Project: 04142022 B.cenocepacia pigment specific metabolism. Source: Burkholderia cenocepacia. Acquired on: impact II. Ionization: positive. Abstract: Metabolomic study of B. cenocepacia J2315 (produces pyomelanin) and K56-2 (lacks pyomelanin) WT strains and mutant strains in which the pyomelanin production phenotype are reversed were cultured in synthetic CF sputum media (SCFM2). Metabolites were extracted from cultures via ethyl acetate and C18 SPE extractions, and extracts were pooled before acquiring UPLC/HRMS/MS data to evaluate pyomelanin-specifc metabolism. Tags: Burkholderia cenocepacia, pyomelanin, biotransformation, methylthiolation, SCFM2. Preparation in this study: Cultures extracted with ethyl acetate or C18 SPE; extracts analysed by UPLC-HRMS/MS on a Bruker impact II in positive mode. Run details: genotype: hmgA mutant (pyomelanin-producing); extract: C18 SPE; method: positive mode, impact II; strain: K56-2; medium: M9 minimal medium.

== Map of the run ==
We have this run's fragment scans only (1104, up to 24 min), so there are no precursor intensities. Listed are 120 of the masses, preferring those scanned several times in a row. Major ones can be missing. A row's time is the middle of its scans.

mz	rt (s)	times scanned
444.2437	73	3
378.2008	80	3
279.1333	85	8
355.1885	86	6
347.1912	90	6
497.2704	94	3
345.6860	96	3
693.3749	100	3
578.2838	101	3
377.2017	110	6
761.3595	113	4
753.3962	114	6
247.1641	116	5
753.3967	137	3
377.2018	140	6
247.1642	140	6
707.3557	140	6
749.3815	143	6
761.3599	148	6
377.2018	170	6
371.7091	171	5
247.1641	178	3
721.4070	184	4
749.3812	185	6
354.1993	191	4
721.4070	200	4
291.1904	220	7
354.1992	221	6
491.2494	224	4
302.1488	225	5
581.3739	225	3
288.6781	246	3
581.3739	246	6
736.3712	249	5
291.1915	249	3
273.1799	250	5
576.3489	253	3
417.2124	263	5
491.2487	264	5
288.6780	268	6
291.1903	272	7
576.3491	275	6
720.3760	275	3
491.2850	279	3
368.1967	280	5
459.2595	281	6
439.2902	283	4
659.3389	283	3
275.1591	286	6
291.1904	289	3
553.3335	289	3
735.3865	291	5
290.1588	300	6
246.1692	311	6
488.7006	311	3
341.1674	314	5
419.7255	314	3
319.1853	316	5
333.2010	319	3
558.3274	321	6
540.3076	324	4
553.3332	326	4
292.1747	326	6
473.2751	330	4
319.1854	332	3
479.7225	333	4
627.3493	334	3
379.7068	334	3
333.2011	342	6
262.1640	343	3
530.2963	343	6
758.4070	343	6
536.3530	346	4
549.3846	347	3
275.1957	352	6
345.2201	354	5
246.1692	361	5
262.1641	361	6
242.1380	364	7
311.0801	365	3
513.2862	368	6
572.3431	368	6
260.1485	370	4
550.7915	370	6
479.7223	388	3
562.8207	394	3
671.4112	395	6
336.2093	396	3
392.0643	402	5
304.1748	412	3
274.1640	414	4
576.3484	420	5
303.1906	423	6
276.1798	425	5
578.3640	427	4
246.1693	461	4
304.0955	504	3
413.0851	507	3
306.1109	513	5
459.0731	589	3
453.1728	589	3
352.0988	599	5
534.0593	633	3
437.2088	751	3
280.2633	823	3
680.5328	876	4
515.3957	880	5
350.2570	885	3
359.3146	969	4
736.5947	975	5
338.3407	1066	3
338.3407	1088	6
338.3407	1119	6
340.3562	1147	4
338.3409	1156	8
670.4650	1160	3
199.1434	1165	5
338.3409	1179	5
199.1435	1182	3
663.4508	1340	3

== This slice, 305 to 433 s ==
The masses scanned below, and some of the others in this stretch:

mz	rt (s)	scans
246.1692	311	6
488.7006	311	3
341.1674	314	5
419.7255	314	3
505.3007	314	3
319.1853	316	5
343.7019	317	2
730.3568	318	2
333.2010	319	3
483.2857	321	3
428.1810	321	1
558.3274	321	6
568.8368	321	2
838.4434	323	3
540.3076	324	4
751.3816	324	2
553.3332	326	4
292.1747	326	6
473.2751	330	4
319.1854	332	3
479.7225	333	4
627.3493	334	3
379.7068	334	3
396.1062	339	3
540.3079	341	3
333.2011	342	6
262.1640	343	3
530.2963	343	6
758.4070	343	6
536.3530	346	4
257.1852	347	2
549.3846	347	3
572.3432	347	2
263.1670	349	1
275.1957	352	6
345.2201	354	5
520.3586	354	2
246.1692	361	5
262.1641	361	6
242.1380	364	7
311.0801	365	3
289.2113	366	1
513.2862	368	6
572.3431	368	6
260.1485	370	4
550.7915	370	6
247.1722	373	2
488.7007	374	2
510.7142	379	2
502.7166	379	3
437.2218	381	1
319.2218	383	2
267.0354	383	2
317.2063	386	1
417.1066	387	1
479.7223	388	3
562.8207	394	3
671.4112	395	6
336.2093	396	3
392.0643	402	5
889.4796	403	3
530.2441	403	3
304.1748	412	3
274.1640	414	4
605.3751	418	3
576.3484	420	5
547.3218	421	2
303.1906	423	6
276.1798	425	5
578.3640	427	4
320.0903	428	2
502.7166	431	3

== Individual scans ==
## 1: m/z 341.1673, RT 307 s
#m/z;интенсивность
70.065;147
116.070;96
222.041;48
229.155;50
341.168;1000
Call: C14H26N2NaO6+; most likely C14H26N2O6 as [M+Na]+. No structure assigned. Estimated probability 0.87. Likely class: Carboxylic acids and derivatives. This ion alone may not settle the call.

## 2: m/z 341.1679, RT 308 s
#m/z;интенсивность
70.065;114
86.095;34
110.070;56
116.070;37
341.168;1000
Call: C14H26N2NaO6+; most likely C14H26N2O6 as [M+Na]+. No structure assigned. Estimated probability 0.86. Likely class: Carboxylic acids and derivatives. This ion alone may not settle the call.

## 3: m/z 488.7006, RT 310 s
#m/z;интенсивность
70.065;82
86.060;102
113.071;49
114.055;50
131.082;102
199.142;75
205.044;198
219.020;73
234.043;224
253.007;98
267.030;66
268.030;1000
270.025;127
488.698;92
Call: Small ions: 131.082 C5H11N2O2+, 114.055 C5H8NO2+, 86.060 C4H8NO+, 70.065 C4H8N+.

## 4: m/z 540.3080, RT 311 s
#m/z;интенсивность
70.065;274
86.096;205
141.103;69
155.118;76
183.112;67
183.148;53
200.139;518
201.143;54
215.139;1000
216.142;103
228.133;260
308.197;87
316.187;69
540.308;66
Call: Small ions: 86.096 C5H12N+, 70.065 C4H8N+.

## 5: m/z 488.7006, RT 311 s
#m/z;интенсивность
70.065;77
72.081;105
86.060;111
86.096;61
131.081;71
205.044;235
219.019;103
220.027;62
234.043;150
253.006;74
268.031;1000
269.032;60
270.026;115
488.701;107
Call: Small ions: 131.081 C5H11N2O2+, 86.096 C5H12N+, 86.060 C4H8NO+, 72.081 C4H10N+, 70.065 C4H8N+.

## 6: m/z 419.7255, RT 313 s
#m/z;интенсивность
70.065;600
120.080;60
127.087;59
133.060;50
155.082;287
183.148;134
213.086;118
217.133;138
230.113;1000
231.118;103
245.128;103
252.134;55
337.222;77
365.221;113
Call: Small ions: 127.087 C6H11N2O+, 120.080 C8H10N+, 70.065 C4H8N+.

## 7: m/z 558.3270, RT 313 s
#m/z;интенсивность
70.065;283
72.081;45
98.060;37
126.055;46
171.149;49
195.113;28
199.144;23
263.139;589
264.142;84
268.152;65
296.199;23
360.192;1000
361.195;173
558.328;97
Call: Likely CC(C)C(N)C(=O)NC(C(=O)N1CCCC1C(=O)N1CCCC1C(=O)NC(Cc1ccccc1)C(=O)O)C(C)C or a close isomer (C29H43N5O6, [M+H]+). Estimated probability 0.79. Likely class: Polypeptides.

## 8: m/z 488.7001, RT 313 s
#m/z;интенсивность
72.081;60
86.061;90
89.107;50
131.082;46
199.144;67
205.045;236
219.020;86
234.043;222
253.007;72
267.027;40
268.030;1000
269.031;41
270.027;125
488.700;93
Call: Small ions: 86.061 C4H8NO+, 72.081 C4H10N+.

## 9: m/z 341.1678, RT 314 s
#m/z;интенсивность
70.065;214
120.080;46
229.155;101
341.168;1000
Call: C14H26N2NaO6+; most likely C14H26N2O6 as [M+Na]+. No structure assigned. Estimated probability 0.87. Likely class: Carboxylic acids and derivatives. This ion alone may not settle the call.

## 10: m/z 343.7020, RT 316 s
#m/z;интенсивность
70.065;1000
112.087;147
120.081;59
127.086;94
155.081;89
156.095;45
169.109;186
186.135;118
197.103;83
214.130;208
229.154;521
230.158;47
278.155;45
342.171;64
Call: Small ions: 127.086 C6H11N2O+, 120.081 C8H10N+, 70.065 C4H8N+.

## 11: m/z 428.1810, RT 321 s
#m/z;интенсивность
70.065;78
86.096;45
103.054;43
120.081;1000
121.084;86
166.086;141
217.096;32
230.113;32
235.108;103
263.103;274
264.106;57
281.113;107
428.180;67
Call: [M+H]+ of C22H25N3O6; a weak lead is Phe-Asp-Phe, NC(Cc1ccccc1)C(=O)NC(CC(=O)O)C(=O)NC(Cc1ccccc1)C(=O)O or something close to it. Estimated probability 0.66.

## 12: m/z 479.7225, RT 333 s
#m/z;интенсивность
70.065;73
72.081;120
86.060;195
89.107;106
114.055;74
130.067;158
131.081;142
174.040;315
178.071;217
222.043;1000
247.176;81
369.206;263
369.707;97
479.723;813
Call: Small ions: 131.081 C5H11N2O2+, 114.055 C5H8NO2+, 89.107 C4H13N2+, 86.060 C4H8NO+, 72.081 C4H10N+.

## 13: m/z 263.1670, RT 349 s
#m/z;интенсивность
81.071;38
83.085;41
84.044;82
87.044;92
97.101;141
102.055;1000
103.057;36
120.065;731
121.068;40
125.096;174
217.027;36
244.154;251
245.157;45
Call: Small ions: 97.101 C7H13+, 87.044 C4H7O2+.

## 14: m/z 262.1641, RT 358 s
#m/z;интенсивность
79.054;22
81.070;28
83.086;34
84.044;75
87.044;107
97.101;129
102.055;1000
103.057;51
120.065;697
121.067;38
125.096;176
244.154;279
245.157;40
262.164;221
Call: C12H24NO5+; most likely C12H23NO5 as [M+H]+. No structure assigned. Estimated probability 0.99.

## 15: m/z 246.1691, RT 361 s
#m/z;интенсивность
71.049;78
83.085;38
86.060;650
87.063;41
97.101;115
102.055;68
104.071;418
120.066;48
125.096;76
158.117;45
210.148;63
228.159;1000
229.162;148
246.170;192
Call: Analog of 3-hydroxylauroyl GABA (CCCCCCCCCC(O)CC(=O)NCCCC(=O)O); mass difference -56.0626, -C4H8. So [M+H]+ of C12H23NO4. Treat the relationship as a lead only.

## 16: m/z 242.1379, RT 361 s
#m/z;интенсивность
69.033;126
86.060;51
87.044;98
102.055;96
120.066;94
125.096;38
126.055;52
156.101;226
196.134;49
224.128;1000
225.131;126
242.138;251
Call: C12H20NO4+; most likely C12H19NO4 as [M+H]+. No structure assigned. Estimated probability 0.92.

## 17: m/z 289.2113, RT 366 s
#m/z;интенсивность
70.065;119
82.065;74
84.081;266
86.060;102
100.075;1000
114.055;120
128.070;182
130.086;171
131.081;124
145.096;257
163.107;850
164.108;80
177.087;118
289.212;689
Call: C14H29N2O4+; most likely C14H28N2O4 as [M+H]+. No structure assigned. Estimated probability 0.98. Likely class: Carboxylic acids and derivatives.

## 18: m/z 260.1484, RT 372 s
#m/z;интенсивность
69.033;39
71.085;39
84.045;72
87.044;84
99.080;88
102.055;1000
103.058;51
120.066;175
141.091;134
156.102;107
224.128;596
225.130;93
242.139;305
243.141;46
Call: C12H22NO5+; most likely C12H21NO5 as [M+H]+. No structure assigned. Estimated probability 0.99.

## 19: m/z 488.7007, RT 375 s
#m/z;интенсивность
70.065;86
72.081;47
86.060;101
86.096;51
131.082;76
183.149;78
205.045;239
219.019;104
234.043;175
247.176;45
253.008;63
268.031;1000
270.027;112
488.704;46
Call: Small ions: 86.096 C5H12N+, 86.060 C4H8NO+, 70.065 C4H8N+.

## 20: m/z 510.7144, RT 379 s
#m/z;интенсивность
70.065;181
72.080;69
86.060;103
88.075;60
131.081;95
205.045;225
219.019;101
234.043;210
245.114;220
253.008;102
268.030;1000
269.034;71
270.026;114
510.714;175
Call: Small ions: 131.081 C5H11N2O2+, 88.075 C4H10NO+, 86.060 C4H8NO+, 72.080 C4H10N+, 70.065 C4H8N+.

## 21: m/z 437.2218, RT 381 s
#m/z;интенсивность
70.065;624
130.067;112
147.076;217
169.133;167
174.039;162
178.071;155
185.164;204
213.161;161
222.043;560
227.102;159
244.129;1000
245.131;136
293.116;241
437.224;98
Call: Small ions: 147.076 C5H11N2O3+, 70.065 C4H8N+.

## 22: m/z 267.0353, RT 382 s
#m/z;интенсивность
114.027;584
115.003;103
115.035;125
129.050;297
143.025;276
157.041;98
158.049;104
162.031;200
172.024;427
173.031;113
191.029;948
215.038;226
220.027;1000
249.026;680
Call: Precursor loses H2O to 249.026. Small ions: 115.003 C4H3O4+.

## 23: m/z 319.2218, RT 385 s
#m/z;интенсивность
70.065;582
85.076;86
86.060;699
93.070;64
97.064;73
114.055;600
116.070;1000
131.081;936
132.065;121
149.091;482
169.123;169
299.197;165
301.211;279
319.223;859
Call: C15H31N2O5+; most likely C15H30N2O5 as [M+H]+. No structure assigned. Estimated probability 0.92.

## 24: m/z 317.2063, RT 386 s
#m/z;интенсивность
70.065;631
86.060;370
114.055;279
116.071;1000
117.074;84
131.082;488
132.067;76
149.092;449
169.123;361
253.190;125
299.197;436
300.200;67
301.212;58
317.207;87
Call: C15H29N2O5+; most likely C15H28N2O5 as [M+H]+. No structure assigned. Estimated probability 0.99. Likely class: Carboxylic acids and derivatives.

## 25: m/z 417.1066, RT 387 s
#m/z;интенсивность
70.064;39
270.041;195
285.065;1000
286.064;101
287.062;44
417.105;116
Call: Precursor loses C5H8O4 to 285.065. Formula candidates: C15H21N4O8S+ 0.44.

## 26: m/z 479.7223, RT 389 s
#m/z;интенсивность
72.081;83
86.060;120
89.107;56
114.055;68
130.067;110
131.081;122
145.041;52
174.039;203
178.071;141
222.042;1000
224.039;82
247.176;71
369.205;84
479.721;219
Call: Small ions: 131.081 C5H11N2O2+, 114.055 C5H8NO2+, 89.107 C4H13N2+, 86.060 C4H8NO+, 72.081 C4H10N+.

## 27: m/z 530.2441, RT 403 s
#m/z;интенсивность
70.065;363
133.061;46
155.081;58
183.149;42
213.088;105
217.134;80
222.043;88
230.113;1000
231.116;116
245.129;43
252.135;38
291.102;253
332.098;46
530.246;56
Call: Small ions: 155.081 C7H11N2O2+, 70.065 C4H8N+.

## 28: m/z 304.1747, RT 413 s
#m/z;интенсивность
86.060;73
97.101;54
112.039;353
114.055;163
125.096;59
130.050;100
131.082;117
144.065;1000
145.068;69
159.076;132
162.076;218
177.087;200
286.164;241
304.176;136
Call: Ion formula C14H26NO6+; adduct and structure open. Estimated probability 0.99.

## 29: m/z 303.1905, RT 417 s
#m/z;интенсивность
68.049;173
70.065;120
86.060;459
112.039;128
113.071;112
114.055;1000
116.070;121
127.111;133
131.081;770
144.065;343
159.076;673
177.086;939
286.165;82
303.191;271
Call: Ion formula C14H27N2O5+; adduct and structure open. Estimated probability 0.95. Likely class: Carboxylic acids and derivatives.

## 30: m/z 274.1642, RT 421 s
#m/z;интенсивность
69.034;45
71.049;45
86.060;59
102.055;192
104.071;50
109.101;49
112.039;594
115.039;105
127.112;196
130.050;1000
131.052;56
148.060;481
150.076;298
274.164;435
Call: C13H24NO5+; most likely C13H23NO5 as [M+H]+. No structure assigned. Estimated probability 0.98.
Chance of each structure for C13H23NO5 [M+H]+: Glu-C8:0, CCCCCCCC(=O)NC(CCC(=O)O)C(=O)O: 33% | something else: 67%

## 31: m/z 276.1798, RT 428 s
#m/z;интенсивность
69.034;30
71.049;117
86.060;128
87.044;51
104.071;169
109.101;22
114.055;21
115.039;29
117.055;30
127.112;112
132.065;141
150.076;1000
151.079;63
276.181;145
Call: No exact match. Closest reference: Thr-C8:0, CCCCCCCC(=O)NC(C(=O)O)C(C)O ([M+H]+ 246.1700), shifted by +30.0106 (+CH2O). So [M+H]+ of C13H25NO5. Treat the relationship as a lead only.

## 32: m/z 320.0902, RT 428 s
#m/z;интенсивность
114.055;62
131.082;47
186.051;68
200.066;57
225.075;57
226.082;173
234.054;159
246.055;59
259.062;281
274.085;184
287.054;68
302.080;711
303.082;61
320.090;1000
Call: Precursor loses H2O to 302.080, CH2O2 to 274.085. Small ions: 114.055 C5H8NO2+. Formula candidates: C11H18N3O6S+ 0.64. Top candidate: [M+H]+ of C11H17N3O6S.

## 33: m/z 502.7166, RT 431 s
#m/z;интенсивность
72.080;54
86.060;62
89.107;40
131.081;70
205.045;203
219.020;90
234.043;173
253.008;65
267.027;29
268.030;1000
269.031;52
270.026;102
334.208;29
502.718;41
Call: Small ions: 131.081 C5H11N2O2+, 86.060 C4H8NO+, 72.080 C4H10N+.

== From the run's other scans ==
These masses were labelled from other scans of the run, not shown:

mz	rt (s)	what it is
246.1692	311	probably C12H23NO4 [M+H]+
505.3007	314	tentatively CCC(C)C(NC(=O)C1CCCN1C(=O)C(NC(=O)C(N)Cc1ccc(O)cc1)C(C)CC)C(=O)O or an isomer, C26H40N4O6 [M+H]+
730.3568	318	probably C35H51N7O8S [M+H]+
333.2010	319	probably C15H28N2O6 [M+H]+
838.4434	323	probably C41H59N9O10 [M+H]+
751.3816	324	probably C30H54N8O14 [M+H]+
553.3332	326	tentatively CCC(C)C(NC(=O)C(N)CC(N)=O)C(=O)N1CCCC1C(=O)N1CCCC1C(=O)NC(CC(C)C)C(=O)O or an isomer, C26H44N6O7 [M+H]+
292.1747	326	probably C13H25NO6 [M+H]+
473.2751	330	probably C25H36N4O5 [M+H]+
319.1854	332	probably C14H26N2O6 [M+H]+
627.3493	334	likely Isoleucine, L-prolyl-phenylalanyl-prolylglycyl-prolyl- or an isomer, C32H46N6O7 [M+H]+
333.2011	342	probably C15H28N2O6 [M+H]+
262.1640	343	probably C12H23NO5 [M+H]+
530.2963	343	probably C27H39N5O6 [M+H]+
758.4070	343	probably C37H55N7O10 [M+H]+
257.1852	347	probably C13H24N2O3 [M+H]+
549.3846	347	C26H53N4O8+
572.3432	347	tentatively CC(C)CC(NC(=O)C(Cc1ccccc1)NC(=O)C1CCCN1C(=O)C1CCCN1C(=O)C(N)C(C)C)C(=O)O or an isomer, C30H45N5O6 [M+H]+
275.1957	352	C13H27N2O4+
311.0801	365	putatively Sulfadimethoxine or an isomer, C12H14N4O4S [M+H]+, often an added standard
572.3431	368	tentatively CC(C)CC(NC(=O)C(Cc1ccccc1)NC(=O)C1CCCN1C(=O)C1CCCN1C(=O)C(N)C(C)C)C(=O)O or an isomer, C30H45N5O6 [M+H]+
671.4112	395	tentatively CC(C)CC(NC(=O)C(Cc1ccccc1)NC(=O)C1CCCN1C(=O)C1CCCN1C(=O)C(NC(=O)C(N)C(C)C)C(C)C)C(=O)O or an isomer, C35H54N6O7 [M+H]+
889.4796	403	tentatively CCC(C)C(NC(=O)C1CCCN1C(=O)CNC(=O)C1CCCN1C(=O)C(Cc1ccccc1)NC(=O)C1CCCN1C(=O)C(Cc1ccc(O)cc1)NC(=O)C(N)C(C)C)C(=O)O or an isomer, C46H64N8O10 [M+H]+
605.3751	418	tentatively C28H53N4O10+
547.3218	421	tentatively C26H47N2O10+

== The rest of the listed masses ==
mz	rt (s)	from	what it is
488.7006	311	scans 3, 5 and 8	unknown
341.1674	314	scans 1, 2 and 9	probably C14H26N2O6 [M+Na]+
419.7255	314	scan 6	unknown
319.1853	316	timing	probably [M+H]+ of the molecule that gives 341.1674 (C14H26N2O6)
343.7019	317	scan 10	unknown
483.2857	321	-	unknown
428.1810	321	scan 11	tentatively Phe-Asp-Phe or an isomer, C22H25N3O6 [M+H]+
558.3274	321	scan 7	likely CC(C)C(N)C(=O)NC(C(=O)N1CCCC1C(=O)N1CCCC1C(=O)NC(Cc1ccccc1)C(=O)O)C(C)C or an isomer, C29H43N5O6 [M+H]+
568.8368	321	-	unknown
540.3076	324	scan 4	unknown
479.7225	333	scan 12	unknown
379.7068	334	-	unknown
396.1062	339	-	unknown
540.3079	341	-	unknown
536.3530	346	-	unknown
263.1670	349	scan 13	unknown
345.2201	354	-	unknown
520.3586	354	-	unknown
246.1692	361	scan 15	probably C12H23NO4 [M+H]+
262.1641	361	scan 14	probably C12H23NO5 [M+H]+
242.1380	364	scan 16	probably C12H19NO4 [M+H]+
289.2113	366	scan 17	probably C14H28N2O4 [M+H]+
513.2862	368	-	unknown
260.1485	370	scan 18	probably C12H21NO5 [M+H]+
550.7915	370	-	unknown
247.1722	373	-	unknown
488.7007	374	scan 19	unknown
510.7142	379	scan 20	unknown
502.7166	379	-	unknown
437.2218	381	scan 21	unknown
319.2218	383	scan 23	probably C15H30N2O5 [M+H]+
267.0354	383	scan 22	unknown
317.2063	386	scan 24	probably C15H28N2O5 [M+H]+
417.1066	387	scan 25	unknown
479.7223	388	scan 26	unknown
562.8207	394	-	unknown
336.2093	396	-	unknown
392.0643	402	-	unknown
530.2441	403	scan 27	unknown
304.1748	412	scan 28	C14H26NO6+
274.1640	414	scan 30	probably C13H23NO5 [M+H]+
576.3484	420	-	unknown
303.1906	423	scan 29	C14H27N2O5+
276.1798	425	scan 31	probably C13H25NO5 [M+H]+
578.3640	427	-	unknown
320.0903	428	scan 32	unknown
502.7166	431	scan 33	unknown

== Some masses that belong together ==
- At 314 s, 2 masses probably come from one molecule, C14H26N2O6: 341.1674 [M+Na]+ and 319.1853 [M+H]+.